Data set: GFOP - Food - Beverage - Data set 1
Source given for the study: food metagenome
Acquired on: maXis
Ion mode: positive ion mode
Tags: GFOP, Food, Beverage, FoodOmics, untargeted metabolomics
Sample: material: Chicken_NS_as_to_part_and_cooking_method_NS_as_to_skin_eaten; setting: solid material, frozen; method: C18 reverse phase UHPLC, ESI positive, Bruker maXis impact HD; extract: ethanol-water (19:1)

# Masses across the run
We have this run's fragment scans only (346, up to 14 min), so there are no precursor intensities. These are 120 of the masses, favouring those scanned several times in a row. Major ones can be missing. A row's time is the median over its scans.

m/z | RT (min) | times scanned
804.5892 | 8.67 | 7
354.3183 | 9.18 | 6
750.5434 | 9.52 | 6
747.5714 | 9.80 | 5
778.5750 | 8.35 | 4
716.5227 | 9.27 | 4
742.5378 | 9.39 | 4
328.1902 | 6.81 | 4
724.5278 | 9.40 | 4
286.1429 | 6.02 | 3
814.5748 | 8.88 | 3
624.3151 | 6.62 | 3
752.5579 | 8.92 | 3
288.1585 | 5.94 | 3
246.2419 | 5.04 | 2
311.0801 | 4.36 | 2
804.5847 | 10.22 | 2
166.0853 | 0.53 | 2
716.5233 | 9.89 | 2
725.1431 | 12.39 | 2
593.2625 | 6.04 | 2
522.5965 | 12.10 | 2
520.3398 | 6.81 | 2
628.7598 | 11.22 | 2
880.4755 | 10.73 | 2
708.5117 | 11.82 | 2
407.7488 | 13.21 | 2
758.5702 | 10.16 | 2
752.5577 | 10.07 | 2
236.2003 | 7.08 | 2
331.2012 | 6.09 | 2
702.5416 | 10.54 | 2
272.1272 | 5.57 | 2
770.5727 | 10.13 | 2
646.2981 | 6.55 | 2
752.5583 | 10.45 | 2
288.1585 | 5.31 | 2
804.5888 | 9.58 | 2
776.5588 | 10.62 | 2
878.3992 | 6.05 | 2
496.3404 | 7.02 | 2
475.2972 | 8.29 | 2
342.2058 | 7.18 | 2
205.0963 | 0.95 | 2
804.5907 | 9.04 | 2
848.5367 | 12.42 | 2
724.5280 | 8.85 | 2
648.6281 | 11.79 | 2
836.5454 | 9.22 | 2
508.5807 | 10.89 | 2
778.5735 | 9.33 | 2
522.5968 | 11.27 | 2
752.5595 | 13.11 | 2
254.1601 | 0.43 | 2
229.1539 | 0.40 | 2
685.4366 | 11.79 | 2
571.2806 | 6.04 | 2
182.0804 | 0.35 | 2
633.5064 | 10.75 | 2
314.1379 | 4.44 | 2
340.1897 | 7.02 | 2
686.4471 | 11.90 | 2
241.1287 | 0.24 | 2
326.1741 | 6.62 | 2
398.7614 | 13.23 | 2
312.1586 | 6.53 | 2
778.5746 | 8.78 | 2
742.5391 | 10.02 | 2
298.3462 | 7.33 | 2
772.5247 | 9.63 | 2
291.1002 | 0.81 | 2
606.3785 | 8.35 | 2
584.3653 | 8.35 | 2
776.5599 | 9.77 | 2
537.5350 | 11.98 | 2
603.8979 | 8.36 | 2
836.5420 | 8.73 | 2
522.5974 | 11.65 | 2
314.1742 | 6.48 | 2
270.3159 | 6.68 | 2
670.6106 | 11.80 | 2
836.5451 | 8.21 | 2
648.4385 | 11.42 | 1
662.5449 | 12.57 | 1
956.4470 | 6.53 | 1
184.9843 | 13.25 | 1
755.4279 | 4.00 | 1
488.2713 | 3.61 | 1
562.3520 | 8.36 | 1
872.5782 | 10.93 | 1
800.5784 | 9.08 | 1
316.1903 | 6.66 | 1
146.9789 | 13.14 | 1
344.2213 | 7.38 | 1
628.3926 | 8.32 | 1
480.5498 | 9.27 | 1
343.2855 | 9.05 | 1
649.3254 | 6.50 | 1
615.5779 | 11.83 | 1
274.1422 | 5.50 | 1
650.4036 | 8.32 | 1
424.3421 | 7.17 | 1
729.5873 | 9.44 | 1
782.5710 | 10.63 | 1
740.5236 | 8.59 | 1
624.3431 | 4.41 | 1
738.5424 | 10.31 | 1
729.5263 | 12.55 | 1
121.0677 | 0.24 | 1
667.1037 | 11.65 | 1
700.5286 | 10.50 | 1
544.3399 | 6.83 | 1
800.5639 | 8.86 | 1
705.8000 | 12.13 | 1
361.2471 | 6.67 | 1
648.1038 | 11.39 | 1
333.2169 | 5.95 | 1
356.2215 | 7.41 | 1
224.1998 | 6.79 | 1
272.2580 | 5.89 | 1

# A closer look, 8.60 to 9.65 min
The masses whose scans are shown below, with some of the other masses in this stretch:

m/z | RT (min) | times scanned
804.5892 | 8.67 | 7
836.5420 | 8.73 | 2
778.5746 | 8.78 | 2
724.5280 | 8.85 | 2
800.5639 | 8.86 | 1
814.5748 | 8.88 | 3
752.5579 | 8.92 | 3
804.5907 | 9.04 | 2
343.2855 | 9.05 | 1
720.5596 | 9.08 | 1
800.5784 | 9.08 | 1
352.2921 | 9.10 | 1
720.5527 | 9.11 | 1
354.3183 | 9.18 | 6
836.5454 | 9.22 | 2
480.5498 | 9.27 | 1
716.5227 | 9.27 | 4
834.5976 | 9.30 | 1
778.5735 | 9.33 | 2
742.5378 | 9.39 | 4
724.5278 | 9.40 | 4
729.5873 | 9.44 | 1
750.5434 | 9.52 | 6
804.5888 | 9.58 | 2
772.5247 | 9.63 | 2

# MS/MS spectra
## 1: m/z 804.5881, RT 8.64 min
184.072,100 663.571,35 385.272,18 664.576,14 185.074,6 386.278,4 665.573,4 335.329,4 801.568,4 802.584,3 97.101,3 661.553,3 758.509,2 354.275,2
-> Composition C47H83NO7P+; not identified further. Estimated probability 0.95. Likely class: Glycerophospholipids.
Peaks:
663.571: C45H75O3+

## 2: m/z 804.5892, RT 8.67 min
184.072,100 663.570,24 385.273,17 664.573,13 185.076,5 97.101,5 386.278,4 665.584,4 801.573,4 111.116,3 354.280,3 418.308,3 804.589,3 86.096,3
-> Composition C47H83NO7P+; not identified further. Estimated probability 0.95. Likely class: Glycerophospholipids.
Peaks:
97.101: C7H13+
663.570: C45H75O3+
664.573: C41H79NO3P+
804.589: C47H83NO7P+ (precursor)

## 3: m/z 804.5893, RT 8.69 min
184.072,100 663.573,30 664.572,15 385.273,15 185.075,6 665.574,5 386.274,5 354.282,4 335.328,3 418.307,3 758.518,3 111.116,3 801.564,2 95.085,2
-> Composition C47H83NO7P+; not identified further. Estimated probability 0.95. Likely class: Glycerophospholipids.
Peaks:
663.573: C45H75O3+
664.572: C41H79NO3P+

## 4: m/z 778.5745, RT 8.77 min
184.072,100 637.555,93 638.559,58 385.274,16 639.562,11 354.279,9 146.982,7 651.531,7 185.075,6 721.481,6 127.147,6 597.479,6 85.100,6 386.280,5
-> Composition C45H81NO7P+; not identified further. Estimated probability 0.91. Likely class: Glycerophospholipids.
Peaks:
85.100: C6H13+
127.147: C9H19+
146.982: C4H4O4P+
354.279: C24H36NO+
637.555: C43H73O3+
638.559: C39H77NO3P+

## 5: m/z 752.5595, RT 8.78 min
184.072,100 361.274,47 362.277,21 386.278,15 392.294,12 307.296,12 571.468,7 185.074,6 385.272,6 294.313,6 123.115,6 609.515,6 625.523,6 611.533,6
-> Composition C43H79NO7P+; not identified further. Estimated probability 0.93. Likely class: Glycerophospholipids.
Peaks:
123.115: C9H15+
294.313: C20H40N+
307.296: C21H39O+
361.274: C23H37O3+
571.468: C37H63O4+
611.533: C41H71O3+

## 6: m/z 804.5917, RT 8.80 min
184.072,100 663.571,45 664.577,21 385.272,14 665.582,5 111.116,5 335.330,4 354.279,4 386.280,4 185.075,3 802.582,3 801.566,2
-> Composition C47H83NO7P+; not identified further. Estimated probability 0.95. Likely class: Glycerophospholipids.
Peaks:
111.116: C8H15+
335.330: C23H43O+
663.571: C45H75O3+

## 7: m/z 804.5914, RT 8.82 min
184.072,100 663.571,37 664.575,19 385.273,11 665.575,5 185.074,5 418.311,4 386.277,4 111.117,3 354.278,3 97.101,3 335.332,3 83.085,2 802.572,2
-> Composition C47H83NO7P+; not identified further. Estimated probability 0.95. Likely class: Glycerophospholipids.
Peaks:
385.273: C25H37O3+
663.571: C45H75O3+
664.575: C41H79NO3P+

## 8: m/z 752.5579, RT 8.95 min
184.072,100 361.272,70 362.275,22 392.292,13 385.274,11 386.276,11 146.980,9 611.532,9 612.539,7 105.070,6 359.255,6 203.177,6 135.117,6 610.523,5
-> Composition C43H79NO7P+; not identified further. Estimated probability 0.98. Likely class: Glycerophospholipids.
Peaks:
105.070: C8H9+
135.117: C10H15+
203.177: C15H23+
359.255: C23H35O3+
361.272: C23H37O3+
386.276: C21H41NO3P+
610.523: C37H73NO3P+
612.539: C37H75NO3P+

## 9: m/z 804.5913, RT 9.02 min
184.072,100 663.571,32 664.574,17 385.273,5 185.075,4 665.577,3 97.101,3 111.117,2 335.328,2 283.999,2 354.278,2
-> Composition C47H83NO7P+; not identified further. Estimated probability 0.95. Likely class: Glycerophospholipids.
Peaks:
663.571: C45H75O3+
664.574: C41H79NO3P+

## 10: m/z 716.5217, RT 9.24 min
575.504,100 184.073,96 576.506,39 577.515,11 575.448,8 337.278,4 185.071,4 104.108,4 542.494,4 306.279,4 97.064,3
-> Composition C39H75NO8P+; not identified further. Estimated probability 1.00. Likely class: Glycerophospholipids.
Peaks:
104.108: C5H14NO+
575.504: C37H67O4+
577.515: C37H69O4+

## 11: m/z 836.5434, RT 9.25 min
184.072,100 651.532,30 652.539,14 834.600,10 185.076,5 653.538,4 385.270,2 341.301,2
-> Fragments are those of a phosphatidylserine. Mass fits PS 40:6, C46H78NO10P, as [M+H]+.

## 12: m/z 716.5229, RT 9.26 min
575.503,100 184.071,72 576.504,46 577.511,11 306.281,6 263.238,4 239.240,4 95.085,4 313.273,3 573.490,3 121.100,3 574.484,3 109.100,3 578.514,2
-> Composition C39H75NO8P+; not identified further. Estimated probability 1.00. Likely class: Glycerophospholipids.
Peaks:
575.503: C37H67O4+

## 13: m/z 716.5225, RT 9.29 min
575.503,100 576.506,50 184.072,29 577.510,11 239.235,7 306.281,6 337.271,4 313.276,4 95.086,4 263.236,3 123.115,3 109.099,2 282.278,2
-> Composition C39H75NO8P+; not identified further. Estimated probability 1.00. Likely class: Glycerophospholipids.
Peaks:
239.235: C16H31O+
337.271: C21H37O3+
575.503: C37H67O4+

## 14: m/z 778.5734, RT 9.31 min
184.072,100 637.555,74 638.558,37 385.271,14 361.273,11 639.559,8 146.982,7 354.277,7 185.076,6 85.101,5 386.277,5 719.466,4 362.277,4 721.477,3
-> Composition C45H81NO7P+; not identified further. Estimated probability 0.98. Likely class: Glycerophospholipids.
Peaks:
85.101: C6H13+
146.982: C4H4O4P+
361.273: C23H37O3+
637.555: C43H73O3+
638.558: C39H77NO3P+

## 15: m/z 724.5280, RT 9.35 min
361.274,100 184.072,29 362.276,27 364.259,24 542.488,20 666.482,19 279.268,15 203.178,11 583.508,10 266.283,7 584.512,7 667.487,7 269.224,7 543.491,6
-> Composition C41H75NO7P+; not identified further. Estimated probability 1.00. Likely class: Glycerophospholipids.
Peaks:
203.178: C15H23+
266.283: C18H36N+
269.224: C20H29+
279.268: C19H35O+
361.274: C23H37O3+
542.488: C36H64NO2+
583.508: C39H67O3+
584.512: C35H71NO3P+
666.482: C38H69NO6P+ loss of C3H6O

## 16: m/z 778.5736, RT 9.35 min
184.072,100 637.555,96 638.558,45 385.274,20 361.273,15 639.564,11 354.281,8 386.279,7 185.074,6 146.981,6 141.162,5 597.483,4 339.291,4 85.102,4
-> Composition C45H81NO7P+; not identified further. Estimated probability 0.98. Likely class: Glycerophospholipids.
Peaks:
141.162: C10H21+
361.273: C23H37O3+
385.274: C25H37O3+
637.555: C43H73O3+

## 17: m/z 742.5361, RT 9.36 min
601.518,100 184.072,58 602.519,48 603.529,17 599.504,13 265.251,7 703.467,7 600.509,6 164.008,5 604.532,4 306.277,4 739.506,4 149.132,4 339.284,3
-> Composition C41H77NO8P+; not identified further. Estimated probability 0.99. Likely class: Glycerophospholipids.
Peaks:
164.008: C4H7NO4P+
265.251: C18H33O+
599.504: C39H67O4+
601.518: C39H69O4+

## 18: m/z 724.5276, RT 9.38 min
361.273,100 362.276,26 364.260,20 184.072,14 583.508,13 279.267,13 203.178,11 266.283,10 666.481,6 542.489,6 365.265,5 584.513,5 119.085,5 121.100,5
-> Composition C41H75NO7P+; not identified further. Estimated probability 1.00. Likely class: Glycerophospholipids.
Peaks:
119.085: C9H11+
121.100: C9H13+
203.178: C15H23+
266.283: C18H36N+
279.267: C19H35O+
361.273: C23H37O3+
542.489: C36H64NO2+
583.508: C39H67O3+
666.481: C38H69NO6P+ loss of C3H6O

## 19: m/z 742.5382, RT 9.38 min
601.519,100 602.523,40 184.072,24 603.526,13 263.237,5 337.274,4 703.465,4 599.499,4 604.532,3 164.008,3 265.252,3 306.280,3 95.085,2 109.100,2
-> Composition C41H77NO8P+; not identified further. Estimated probability 0.99. Likely class: Glycerophospholipids.
Peaks:
263.237: C18H31O+
337.274: C21H37O3+
601.519: C39H69O4+

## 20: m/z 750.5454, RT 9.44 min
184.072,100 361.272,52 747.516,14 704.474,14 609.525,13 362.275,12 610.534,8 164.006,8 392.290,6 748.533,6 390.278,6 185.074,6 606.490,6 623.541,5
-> Composition C43H77NO7P+; not identified further. Estimated probability 0.99. Likely class: Glycerophospholipids.
Peaks:
361.272: C23H37O3+
609.525: C41H69O3+
623.541: C42H71O3+

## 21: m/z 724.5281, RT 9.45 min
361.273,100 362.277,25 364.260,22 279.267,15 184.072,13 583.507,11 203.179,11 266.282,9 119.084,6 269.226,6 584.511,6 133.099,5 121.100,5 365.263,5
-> Composition C41H75NO7P+; not identified further. Estimated probability 1.00. Likely class: Glycerophospholipids.
Peaks:
119.084: C9H11+
121.100: C9H13+
133.099: C10H13+
203.179: C15H23+
266.282: C18H36N+
269.226: C20H29+
279.267: C19H35O+
361.273: C23H37O3+
583.507: C39H67O3+

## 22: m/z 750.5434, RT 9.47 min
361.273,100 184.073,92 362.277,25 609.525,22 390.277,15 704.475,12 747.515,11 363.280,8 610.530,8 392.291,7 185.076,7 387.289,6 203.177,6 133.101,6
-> Composition C43H77NO7P+; not identified further. Estimated probability 0.99. Likely class: Glycerophospholipids.
Peaks:
133.101: C10H13+
203.177: C15H23+
361.273: C23H37O3+
387.289: C25H39O3+
609.525: C41H69O3+

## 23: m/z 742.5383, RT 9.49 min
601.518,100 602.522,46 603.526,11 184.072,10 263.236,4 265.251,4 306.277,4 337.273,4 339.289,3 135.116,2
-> Composition C41H77NO8P+; not identified further. Estimated probability 1.00. Likely class: Glycerophospholipids.
Peaks:
263.236: C18H31O+
265.251: C18H33O+
306.277: C20H36NO+
601.518: C39H69O4+

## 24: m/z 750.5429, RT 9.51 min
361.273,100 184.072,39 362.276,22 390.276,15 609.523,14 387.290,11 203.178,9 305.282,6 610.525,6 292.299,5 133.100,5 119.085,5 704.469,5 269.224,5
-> Composition C43H77NO7P+; not identified further. Estimated probability 1.00. Likely class: Glycerophospholipids.
Peaks:
119.085: C9H11+
133.100: C10H13+
203.178: C15H23+
269.224: C20H29+
292.299: C20H38N+
305.282: C21H37O+
361.273: C23H37O3+
609.523: C41H69O3+

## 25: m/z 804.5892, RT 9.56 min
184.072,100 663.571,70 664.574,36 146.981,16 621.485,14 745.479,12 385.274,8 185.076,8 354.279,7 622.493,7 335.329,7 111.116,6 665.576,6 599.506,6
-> Composition C47H83NO7P+; not identified further. Estimated probability 0.95. Likely class: Glycerophospholipids.
Peaks:
111.116: C8H15+
335.329: C23H43O+
354.279: C24H36NO+
385.274: C25H37O3+
599.506: C39H67O4+
663.571: C45H75O3+
664.574: C41H79NO3P+

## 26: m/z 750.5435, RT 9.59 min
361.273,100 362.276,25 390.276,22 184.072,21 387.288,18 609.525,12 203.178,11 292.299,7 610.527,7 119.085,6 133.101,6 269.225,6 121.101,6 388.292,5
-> Composition C43H77NO7P+; not identified further. Estimated probability 1.00. Likely class: Glycerophospholipids.
Peaks:
119.085: C9H11+
121.101: C9H13+
133.101: C10H13+
203.178: C15H23+
269.225: C20H29+
292.299: C20H38N+
361.273: C23H37O3+
387.288: C25H39O3+
609.525: C41H69O3+
610.527: C37H73NO3P+

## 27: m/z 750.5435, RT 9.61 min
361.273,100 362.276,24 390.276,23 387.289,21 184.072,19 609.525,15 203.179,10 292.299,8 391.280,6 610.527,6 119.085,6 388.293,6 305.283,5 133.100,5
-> Composition C43H77NO7P+; not identified further. Estimated probability 1.00. Likely class: Glycerophospholipids.
Peaks:
119.085: C9H11+
133.100: C10H13+
203.179: C15H23+
292.299: C20H38N+
305.283: C21H37O+
361.273: C23H37O3+
387.289: C25H39O3+
609.525: C41H69O3+

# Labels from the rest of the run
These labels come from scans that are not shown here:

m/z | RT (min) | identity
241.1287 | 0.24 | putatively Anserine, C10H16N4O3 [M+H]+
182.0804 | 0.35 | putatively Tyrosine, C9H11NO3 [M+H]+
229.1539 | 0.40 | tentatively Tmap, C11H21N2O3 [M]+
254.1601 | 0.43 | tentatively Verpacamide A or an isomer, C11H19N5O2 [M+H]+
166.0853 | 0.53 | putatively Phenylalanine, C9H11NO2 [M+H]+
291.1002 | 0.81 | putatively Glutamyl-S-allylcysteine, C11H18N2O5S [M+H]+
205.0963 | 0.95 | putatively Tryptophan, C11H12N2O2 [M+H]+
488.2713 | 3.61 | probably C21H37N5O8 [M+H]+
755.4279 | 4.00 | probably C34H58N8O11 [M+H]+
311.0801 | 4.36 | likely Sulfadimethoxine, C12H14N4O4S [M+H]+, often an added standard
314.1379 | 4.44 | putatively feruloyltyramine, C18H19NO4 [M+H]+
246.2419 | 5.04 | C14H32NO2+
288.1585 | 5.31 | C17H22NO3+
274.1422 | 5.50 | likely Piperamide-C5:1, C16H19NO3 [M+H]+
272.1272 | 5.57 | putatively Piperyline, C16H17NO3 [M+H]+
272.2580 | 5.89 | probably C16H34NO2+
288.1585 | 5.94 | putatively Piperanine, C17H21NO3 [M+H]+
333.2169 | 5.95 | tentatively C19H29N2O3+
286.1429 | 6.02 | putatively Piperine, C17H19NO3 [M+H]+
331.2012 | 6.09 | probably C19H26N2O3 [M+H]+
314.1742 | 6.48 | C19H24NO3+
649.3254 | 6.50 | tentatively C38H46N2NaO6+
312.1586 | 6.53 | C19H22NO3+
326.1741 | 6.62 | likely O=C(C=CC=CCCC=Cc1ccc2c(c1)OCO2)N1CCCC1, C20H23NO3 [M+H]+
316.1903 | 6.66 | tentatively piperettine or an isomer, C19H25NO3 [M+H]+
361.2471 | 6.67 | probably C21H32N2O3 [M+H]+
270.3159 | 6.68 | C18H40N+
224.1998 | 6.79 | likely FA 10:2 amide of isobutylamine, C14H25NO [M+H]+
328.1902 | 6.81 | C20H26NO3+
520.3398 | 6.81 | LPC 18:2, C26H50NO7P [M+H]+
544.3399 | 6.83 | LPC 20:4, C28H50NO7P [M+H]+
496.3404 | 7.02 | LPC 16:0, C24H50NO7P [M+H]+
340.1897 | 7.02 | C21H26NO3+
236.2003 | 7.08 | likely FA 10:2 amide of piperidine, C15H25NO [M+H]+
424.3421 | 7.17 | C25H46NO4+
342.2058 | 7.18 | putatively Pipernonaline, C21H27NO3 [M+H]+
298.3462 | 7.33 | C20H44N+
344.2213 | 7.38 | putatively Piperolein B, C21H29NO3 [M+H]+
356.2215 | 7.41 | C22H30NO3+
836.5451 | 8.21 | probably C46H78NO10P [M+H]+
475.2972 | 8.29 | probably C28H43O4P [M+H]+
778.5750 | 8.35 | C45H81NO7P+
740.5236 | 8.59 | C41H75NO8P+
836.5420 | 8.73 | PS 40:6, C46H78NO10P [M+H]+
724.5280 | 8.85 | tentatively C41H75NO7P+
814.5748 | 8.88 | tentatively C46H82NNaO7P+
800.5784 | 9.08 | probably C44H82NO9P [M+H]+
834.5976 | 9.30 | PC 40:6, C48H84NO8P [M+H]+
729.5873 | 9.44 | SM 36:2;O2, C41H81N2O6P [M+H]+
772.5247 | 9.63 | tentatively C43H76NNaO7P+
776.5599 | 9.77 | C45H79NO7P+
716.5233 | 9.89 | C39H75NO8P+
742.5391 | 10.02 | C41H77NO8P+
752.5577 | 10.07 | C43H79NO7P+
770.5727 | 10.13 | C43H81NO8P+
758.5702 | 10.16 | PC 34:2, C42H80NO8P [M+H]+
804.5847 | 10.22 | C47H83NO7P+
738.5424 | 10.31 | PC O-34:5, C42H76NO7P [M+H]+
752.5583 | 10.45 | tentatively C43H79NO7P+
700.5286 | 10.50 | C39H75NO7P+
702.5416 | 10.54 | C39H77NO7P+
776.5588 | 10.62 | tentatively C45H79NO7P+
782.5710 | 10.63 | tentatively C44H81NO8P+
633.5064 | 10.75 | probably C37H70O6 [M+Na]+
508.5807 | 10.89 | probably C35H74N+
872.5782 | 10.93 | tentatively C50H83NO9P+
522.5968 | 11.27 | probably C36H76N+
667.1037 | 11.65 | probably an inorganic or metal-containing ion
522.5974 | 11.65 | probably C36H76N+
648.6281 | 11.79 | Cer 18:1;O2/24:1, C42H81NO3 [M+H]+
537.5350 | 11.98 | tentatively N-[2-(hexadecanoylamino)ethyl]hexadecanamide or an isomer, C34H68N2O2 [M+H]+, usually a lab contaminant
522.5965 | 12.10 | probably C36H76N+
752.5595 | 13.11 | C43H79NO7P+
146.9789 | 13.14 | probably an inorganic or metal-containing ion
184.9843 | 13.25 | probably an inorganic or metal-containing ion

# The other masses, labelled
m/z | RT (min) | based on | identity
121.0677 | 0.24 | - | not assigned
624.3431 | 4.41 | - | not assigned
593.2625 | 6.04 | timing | probably [2M+Na]+ of the molecule that gives 286.1429 (putatively Piperine)
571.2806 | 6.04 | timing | probably [2M+H]+ of the molecule that gives 286.1429 (putatively Piperine)
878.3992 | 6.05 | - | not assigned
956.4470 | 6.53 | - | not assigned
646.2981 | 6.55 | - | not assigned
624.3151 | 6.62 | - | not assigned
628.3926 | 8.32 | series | likely a PEG-type polymer or detergent, in a series 44.026 Da apart in neutral mass
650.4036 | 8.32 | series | likely a PEG-type polymer or detergent, in a series 44.026 Da apart in neutral mass
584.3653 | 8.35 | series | likely a PEG-type polymer or detergent, in a series 44.026 Da apart in neutral mass
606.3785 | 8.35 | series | likely a PEG-type polymer or detergent, in a series 44.026 Da apart in neutral mass
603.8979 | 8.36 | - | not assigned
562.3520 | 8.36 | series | likely a PEG-type polymer or detergent, in a series 44.026 Da apart in neutral mass
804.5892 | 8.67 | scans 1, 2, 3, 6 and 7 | C47H83NO7P+
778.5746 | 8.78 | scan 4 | C45H81NO7P+
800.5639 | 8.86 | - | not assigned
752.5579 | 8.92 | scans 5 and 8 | C43H79NO7P+
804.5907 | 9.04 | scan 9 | C47H83NO7P+
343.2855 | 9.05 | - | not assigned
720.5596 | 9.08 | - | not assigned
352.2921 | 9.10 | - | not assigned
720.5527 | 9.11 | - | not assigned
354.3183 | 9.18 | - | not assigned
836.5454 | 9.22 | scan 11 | PS 40:6, C46H78NO10P [M+H]+
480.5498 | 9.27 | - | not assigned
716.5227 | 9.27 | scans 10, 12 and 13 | C39H75NO8P+
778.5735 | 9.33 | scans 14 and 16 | C45H81NO7P+
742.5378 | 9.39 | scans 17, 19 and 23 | C41H77NO8P+
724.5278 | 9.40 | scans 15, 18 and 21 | C41H75NO7P+
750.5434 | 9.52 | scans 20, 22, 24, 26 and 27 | C43H77NO7P+
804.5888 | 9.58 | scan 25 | C47H83NO7P+
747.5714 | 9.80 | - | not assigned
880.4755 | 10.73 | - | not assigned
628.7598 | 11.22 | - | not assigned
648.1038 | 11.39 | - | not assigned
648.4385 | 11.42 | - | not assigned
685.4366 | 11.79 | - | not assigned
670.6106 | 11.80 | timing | probably [M+Na]+ of the molecule that gives 648.6281 (Cer 18:1;O2/24:1)
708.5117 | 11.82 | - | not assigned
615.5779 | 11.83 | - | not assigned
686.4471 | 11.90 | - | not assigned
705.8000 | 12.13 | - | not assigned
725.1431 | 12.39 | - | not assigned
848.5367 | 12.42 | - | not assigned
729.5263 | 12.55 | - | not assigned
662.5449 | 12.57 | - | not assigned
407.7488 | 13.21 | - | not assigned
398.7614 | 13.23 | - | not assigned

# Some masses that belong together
- At 6.02 min, 3 masses probably come from one molecule, putatively Piperine (C17H19NO3): 286.1429 [M+H]+, 571.2806 [2M+H]+ and 593.2625 [2M+Na]+.
- At 11.79 min, 2 masses probably come from one molecule, Cer 18:1;O2/24:1 (C42H81NO3): 648.6281 [M+H]+ and 670.6106 [M+Na]+.